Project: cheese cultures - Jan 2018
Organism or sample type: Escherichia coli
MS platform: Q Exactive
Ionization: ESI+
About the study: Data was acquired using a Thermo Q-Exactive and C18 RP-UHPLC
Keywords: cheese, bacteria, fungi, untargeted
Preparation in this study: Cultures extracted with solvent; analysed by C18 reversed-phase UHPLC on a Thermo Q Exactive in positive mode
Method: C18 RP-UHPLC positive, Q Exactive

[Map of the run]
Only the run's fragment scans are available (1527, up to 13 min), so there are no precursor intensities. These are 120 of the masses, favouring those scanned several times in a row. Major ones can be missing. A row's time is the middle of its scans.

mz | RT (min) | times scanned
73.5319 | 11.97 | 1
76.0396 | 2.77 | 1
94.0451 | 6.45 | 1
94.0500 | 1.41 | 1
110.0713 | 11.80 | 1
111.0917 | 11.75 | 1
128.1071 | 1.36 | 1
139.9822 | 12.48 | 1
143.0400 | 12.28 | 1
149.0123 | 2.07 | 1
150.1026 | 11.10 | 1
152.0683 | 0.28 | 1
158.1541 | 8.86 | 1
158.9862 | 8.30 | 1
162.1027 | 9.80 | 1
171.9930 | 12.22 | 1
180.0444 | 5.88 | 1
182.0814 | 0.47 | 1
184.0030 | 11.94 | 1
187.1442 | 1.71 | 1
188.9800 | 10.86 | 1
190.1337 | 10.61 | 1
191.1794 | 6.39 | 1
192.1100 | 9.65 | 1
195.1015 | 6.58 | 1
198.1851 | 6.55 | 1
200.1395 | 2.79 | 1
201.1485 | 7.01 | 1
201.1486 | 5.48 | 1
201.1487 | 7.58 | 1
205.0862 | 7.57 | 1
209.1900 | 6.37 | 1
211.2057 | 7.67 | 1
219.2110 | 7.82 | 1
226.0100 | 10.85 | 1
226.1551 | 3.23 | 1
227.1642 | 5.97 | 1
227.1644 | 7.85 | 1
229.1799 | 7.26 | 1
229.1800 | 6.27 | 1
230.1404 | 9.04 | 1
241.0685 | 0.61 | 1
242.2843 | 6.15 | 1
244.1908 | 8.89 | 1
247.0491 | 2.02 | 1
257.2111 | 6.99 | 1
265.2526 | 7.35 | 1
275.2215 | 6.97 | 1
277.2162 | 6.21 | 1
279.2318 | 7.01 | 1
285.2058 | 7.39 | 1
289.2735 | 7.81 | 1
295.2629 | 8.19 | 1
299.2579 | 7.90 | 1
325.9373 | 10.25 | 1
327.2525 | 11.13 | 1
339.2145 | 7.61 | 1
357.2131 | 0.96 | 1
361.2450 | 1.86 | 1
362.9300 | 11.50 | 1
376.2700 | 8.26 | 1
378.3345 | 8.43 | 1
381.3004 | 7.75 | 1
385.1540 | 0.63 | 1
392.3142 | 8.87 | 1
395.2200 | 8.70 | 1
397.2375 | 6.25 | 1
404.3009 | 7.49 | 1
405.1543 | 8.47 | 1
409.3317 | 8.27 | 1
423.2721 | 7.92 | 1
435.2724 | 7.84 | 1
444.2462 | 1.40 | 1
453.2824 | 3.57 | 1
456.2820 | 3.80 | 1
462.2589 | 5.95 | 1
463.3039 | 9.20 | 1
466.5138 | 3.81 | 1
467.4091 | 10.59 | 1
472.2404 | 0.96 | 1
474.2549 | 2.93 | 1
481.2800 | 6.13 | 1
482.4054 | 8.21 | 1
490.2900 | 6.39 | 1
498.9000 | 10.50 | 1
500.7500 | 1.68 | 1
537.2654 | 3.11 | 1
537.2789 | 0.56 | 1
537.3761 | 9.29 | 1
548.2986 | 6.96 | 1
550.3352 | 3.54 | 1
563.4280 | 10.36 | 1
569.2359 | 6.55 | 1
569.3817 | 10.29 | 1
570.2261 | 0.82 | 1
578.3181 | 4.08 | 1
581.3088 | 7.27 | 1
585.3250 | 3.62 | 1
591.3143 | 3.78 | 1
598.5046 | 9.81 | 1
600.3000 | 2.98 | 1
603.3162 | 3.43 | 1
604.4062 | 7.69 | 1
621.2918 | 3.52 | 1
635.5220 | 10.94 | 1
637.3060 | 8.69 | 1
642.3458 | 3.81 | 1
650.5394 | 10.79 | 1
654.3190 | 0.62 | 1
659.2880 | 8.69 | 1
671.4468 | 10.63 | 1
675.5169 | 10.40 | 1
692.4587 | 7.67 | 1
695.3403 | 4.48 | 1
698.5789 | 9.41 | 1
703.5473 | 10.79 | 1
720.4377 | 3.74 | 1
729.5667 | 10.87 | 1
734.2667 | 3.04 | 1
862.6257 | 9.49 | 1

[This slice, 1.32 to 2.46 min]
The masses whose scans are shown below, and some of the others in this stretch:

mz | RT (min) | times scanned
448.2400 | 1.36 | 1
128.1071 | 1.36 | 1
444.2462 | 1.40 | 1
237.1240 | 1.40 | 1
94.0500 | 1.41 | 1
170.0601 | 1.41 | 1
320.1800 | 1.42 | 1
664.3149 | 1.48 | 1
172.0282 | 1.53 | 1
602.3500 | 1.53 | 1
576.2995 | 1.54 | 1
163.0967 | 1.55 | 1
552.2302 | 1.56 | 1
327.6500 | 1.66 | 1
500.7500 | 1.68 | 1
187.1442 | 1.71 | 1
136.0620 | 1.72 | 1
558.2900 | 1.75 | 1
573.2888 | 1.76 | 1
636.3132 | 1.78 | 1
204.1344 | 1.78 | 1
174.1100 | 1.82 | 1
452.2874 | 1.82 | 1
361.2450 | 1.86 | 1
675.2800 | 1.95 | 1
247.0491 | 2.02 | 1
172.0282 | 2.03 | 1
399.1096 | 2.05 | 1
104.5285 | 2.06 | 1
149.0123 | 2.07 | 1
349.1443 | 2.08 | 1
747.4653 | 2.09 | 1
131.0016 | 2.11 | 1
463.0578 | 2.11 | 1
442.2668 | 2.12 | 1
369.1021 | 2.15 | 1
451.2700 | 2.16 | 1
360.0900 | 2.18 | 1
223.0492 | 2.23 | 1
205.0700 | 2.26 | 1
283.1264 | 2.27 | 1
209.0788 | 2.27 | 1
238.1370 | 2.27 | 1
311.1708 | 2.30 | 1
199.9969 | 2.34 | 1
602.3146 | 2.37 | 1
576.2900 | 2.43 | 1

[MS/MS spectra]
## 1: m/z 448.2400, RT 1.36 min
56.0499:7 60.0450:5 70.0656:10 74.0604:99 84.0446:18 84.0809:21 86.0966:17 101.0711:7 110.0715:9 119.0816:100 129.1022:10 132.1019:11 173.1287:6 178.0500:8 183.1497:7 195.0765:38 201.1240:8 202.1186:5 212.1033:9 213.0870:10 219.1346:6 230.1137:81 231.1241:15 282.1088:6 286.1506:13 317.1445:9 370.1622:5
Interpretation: C18H34N5O8+; most likely C18H33N5O8 as [M+H]+. No structure assigned.
Peak formulas, by exact mass: 56.0499 C3H6N+ | 60.0450 C2H6NO+ | 70.0656 C4H8N+ | 74.0604 C3H8NO+ | 84.0446 C4H6NO+ | 84.0809 C5H10N+ | 86.0966 C5H12N+ | 101.0711 C4H9N2O+ | 110.0715 C5H8N3+ | 119.0816 C4H11N2O2+ | 129.1022 C6H13N2O+ | 132.1019 C6H14NO2+ | 173.1287 C8H17N2O2+ | 178.0500 C9H8NO3+ | 183.1497 C10H19N2O+ | 195.0765 C9H11N2O3+ | 201.1240 C9H17N2O3+ | 202.1186 C8H16N3O3+ | 212.1033 C9H14N3O3+ | 213.0870 C9H13N2O4+ | 219.1346 C9H19N2O4+ | 230.1137 C9H16N3O4+ | 231.1241 C12H15N4O+ | 317.1445 C12H21N4O6+
Candidates for C18H33N5O8 [M+H]+, with the chance of each: CC(C)CC(NC(=O)C(CO)NC(=O)C(CCC(N)=O)NC(=O)C(N)C(C)O)C(=O)O (in silico): 0.15 | CCC(C)C(NC(=O)C(CO)NC(=O)C(CCC(N)=O)NC(=O)C(N)C(C)O)C(=O)O (in silico): 0.05 | other: 0.80

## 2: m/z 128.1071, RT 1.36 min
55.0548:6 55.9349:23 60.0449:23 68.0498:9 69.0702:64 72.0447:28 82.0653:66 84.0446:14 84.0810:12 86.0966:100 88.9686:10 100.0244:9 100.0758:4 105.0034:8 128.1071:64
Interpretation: Ion formula C7H14NO+; adduct and structure open.
Peak formulas, by exact mass: 55.0548 C4H7+ (C3H7NO lost) | 60.0449 C2H6NO+ (C5H8 lost) | 68.0498 C4H6N+ (C3H8O lost) | 69.0702 C5H9+ (C2H5NO lost) | 72.0447 C3H6NO+ (C4H8 lost) | 82.0653 C5H8N+ (C2H6O lost) | 84.0446 C4H6NO+ (C3H8 lost) | 84.0810 C5H10N+ (C2H4O lost) | 86.0966 C5H12N+ (C2H2O lost) | 100.0758 C5H10NO+ (C2H4 lost) | 128.1071 precursor

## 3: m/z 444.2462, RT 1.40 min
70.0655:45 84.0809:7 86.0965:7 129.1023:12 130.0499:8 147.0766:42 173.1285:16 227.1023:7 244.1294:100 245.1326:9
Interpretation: C19H34N5O7+; most likely C19H33N5O7 as [M+H]+. No structure assigned.
Peak formulas, by exact mass: 70.0655 C4H8N+ | 84.0809 C5H10N+ | 86.0965 C5H12N+ | 129.1023 C6H13N2O+ | 130.0499 C5H8NO3+ | 147.0766 C5H11N2O3+ | 173.1285 C8H17N2O2+ | 227.1023 C10H15N2O4+ | 244.1294 C10H18N3O4+

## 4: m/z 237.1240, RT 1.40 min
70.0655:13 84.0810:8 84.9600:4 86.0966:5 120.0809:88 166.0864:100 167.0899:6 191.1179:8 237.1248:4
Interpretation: C12H17N2O3+; most likely C12H16N2O3 as [M+H]+. No structure assigned. Class: Carboxylic acids and derivatives.
Peak formulas, by exact mass: 70.0655 C4H8N+ | 84.0810 C5H10N+ | 86.0966 C5H12N+ | 120.0809 C8H10N+ | 166.0864 C9H12NO2+ (C3H5NO lost) | 191.1179 C11H15N2O+ (CH2O2 lost) | 237.1248 precursor
Candidates for C12H16N2O3 [M+H]+, with the chance of each: Ala-phe, CC(N)C(=O)NC(Cc1ccccc1)C(=O)O: 0.30 | other: 0.70

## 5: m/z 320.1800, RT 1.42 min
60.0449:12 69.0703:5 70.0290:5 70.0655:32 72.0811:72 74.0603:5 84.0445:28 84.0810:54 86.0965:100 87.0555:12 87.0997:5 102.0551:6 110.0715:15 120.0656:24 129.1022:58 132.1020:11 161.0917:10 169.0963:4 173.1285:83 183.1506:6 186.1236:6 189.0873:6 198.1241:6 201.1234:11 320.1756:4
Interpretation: C13H26N3O6+; most likely C13H25N3O6 as [M+H]+. No structure assigned.
Peak formulas, by exact mass: 60.0449 C2H6NO+ | 69.0703 C5H9+ | 70.0290 C3H4NO+ | 70.0655 C4H8N+ | 72.0811 C4H10N+ | 74.0603 C3H8NO+ | 84.0445 C4H6NO+ | 84.0810 C5H10N+ | 86.0965 C5H12N+ | 87.0555 C3H7N2O+ | 102.0551 C4H8NO2+ | 110.0715 C5H8N3+ | 120.0656 C4H10NO3+ | 129.1022 C6H13N2O+ | 132.1020 C6H14NO2+ | 161.0917 C6H13N2O3+ | 169.0963 C8H13N2O2+ | 173.1285 C8H17N2O2+ | 186.1236 C8H16N3O2+ | 189.0873 C7H13N2O4+ | 198.1241 C9H16N3O2+ | 201.1234 C9H17N2O3+

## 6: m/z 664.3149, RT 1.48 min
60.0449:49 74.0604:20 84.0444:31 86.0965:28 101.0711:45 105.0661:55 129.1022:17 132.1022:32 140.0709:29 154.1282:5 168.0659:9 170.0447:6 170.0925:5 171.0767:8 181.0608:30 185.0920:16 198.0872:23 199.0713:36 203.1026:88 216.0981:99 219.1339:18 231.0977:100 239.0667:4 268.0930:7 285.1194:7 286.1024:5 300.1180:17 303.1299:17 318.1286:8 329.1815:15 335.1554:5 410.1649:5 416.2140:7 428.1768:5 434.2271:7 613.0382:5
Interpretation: C26H46N7O13+; most likely C26H45N7O13 as [M+H]+. No structure assigned.
Peak formulas, by exact mass: 60.0449 C2H6NO+ | 74.0604 C3H8NO+ | 84.0444 C4H6NO+ | 86.0965 C5H12N+ | 101.0711 C4H9N2O+ | 105.0661 C3H9N2O2+ | 129.1022 C6H13N2O+ | 132.1022 C6H14NO2+ | 140.0709 C7H10NO2+ | 168.0659 C8H10NO3+ | 170.0447 C7H8NO4+ | 170.0925 C7H12N3O2+ | 171.0767 C7H11N2O3+ | 181.0608 C8H9N2O3+ | 185.0920 C8H13N2O3+ | 198.0872 C8H12N3O3+ | 199.0713 C8H11N2O4+ | 203.1026 C8H15N2O4+ | 216.0981 C8H14N3O4+ | 219.1339 C9H19N2O4+ | 231.0977 C9H15N2O5+ | 268.0930 C11H14N3O5+

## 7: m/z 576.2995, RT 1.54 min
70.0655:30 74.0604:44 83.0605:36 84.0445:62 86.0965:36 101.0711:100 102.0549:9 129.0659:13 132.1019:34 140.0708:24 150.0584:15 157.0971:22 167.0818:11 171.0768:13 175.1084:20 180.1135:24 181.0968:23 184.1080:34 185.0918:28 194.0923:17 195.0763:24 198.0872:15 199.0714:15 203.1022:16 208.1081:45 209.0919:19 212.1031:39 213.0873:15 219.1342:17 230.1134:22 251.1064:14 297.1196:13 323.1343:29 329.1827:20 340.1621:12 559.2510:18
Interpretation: Fragments with one fitting formula: 171.0768 C7H11N2O3+, 167.0818 C8H11N2O2+, 157.0971 C7H13N2O2+, 140.0708 C7H10NO2+, 132.1019 C6H14NO2+, 129.0659 C5H9N2O2+, 102.0549 C4H8NO2+, 101.0711 C4H9N2O+, 86.0965 C5H12N+, 84.0445 C4H6NO+, 83.0605 C4H7N2+, 74.0604 C3H8NO+, 70.0655 C4H8N+. Often a marker: 86.0965 (leucine or isoleucine immonium), 84.0445 (glutamate or glutamine fragment), 70.0655 (proline immonium); isomers are possible. No confident formula. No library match.

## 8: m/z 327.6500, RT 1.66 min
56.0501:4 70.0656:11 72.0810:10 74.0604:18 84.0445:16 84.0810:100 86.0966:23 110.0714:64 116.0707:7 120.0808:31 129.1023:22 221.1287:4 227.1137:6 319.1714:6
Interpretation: Fragments with one fitting formula: 120.0808 C8H10N+, 116.0707 C5H10NO2+, 110.0714 C5H8N3+, 86.0966 C5H12N+, 84.0810 C5H10N+, 84.0445 C4H6NO+, 74.0604 C3H8NO+, 72.0810 C4H10N+, 70.0656 C4H8N+. Often a marker: 120.0808 (phenylalanine immonium), 110.0714 (histidine immonium), 86.0966 (leucine or isoleucine immonium); isomers are possible. No confident formula. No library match.

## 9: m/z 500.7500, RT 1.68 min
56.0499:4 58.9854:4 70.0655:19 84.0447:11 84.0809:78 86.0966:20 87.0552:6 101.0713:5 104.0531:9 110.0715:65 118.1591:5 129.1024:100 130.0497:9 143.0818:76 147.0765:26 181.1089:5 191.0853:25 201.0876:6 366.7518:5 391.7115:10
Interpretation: Fragments with one fitting formula: 147.0765 C5H11N2O3+, 143.0818 C6H11N2O2+, 130.0497 C5H8NO3+, 129.1024 C6H13N2O+, 110.0715 C5H8N3+, 101.0713 C4H9N2O+, 87.0552 C3H7N2O+, 86.0966 C5H12N+, 84.0809 C5H10N+, 84.0447 C4H6NO+, 70.0655 C4H8N+. Often a marker: 110.0715 (histidine immonium), 86.0966 (leucine or isoleucine immonium), 84.0809 (lysine or pipecolate immonium); isomers are possible. No confident formula. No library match.

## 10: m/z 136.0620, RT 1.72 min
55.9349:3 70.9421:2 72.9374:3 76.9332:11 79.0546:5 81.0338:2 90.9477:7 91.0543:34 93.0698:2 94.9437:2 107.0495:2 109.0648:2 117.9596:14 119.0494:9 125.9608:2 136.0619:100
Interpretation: Ion formula C5H6N5+; adduct and structure open. This scan alone may not settle the call.

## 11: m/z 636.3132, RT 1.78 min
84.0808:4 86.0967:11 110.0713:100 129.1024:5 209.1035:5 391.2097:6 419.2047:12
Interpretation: C27H42N9O9+; most likely C27H41N9O9 as [M+H]+. No structure assigned.
Peak formulas, by exact mass: 84.0808 C5H10N+ | 86.0967 C5H12N+ | 110.0713 C5H8N3+ | 129.1024 C6H13N2O+ | 209.1035 C9H13N4O2+ | 391.2097 C18H27N6O4+ | 419.2047 C19H27N6O5+

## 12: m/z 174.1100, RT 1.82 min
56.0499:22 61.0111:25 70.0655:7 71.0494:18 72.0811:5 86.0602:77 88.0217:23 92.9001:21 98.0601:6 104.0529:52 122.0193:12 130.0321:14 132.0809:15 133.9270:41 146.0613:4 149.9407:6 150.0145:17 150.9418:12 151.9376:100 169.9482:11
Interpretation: Fragments with one fitting formula: 98.0601 C5H8NO+. No confident formula. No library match.

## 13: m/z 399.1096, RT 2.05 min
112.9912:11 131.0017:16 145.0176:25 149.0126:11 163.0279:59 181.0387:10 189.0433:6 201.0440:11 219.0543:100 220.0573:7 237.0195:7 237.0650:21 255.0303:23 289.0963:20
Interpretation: No confident formula. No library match.

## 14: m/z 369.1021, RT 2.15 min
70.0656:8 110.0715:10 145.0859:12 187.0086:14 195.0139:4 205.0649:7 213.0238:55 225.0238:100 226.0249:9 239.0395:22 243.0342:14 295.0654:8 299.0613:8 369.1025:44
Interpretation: Fragments with one fitting formula: 145.0859 C7H13O3+, 110.0715 C5H8N3+, 70.0656 C4H8N+. Candidate ion formulas, none certain: C18H17N4O3S+ 0.30. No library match.

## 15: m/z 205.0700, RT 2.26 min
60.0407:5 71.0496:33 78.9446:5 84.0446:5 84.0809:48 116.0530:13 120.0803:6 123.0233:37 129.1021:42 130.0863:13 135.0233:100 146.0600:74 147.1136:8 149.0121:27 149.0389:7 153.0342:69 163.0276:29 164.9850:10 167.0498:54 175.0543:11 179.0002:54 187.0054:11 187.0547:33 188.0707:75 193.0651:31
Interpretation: Fragments with one fitting formula: 84.0809 C5H10N+, 84.0446 C4H6NO+, 71.0496 C4H7O+. Often a marker: 84.0809 (lysine or pipecolate immonium); isomers are possible. No confident formula. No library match.

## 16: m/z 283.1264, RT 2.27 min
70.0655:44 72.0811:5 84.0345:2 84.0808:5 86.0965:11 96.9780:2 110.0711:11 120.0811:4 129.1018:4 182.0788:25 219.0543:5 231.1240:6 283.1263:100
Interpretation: Fragments with one fitting formula: 120.0811 C8H10N+, 110.0711 C5H8N3+, 86.0965 C5H12N+, 84.0808 C5H10N+, 72.0811 C4H10N+, 70.0655 C4H8N+. Often a marker: 110.0711 (histidine immonium), 86.0965 (leucine or isoleucine immonium), 70.0655 (proline immonium); isomers are possible. No confident formula. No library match.

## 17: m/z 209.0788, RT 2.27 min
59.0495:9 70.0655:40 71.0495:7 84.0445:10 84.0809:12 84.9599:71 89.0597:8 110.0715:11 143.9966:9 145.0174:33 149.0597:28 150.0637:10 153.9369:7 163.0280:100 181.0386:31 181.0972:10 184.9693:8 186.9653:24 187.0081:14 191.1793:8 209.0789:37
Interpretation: Fragments with one fitting formula: 110.0715 C5H8N3+, 89.0597 C4H9O2+, 84.0445 C4H6NO+, 71.0495 C4H7O+, 70.0655 C4H8N+, 59.0495 C3H7O+. Often a marker: 70.0655 (proline immonium); isomers are possible. No confident formula. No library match.

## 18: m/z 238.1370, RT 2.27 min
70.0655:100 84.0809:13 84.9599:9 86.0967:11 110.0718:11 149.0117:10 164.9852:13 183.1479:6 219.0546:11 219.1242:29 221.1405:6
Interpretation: Fragments with one fitting formula: 86.0967 C5H12N+, 84.0809 C5H10N+, 70.0655 C4H8N+. Often a marker: 70.0655 (proline immonium); isomers are possible. Candidate ion formulas, none certain: C12H20N3S+ 0.31. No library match.

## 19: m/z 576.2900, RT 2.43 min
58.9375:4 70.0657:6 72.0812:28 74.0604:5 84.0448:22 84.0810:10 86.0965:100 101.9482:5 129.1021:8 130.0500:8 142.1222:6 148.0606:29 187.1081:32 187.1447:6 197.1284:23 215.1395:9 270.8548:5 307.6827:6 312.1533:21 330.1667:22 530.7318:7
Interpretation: Fragments with one fitting formula: 148.0606 C5H10NO4+, 130.0500 C5H8NO3+, 129.1021 C6H13N2O+, 86.0965 C5H12N+, 84.0810 C5H10N+, 84.0448 C4H6NO+, 74.0604 C3H8NO+, 72.0812 C4H10N+, 70.0657 C4H8N+. Often a marker: 86.0965 (leucine or isoleucine immonium), 84.0448 (glutamate or glutamine fragment); isomers are possible. No confident formula. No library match.

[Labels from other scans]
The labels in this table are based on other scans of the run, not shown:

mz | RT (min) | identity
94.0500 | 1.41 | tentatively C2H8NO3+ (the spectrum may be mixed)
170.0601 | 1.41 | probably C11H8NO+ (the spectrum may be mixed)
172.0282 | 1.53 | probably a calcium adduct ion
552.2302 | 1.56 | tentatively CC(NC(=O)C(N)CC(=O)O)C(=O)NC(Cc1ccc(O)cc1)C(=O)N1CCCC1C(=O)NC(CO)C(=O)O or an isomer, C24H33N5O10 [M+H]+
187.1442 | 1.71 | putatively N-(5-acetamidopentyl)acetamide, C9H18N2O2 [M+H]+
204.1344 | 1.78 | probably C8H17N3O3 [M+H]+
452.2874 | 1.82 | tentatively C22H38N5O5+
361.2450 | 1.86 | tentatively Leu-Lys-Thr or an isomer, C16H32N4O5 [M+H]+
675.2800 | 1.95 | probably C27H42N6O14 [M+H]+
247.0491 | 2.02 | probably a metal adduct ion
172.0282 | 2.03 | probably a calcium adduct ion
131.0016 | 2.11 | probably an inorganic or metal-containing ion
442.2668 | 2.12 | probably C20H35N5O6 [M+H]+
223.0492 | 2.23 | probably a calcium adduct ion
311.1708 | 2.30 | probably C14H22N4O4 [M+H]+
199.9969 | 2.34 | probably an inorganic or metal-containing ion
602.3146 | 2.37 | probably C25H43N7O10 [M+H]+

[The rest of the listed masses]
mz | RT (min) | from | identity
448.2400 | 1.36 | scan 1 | probably C18H33N5O8 [M+H]+
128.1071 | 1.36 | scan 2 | C7H14NO+
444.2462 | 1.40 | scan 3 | probably C19H33N5O7 [M+H]+
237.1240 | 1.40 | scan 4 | probably C12H16N2O3 [M+H]+
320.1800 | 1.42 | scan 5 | probably C13H25N3O6 [M+H]+
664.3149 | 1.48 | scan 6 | probably C26H45N7O13 [M+H]+
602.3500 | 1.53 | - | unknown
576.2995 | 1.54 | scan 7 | unknown
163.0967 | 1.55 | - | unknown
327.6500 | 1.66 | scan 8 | unknown
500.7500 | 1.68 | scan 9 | unknown
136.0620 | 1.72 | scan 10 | probably C5H6N5+
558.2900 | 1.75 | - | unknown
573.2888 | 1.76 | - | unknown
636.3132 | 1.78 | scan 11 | probably C27H41N9O9 [M+H]+
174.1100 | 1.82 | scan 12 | unknown
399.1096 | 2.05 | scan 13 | unknown
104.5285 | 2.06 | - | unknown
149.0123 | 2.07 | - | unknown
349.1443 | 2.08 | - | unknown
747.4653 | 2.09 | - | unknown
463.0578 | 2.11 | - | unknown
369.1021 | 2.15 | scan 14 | unknown
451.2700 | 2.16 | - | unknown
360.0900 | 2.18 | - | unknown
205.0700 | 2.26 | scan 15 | unknown
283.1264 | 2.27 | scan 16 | unknown
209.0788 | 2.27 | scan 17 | unknown
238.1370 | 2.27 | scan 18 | unknown
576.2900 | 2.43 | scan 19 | unknown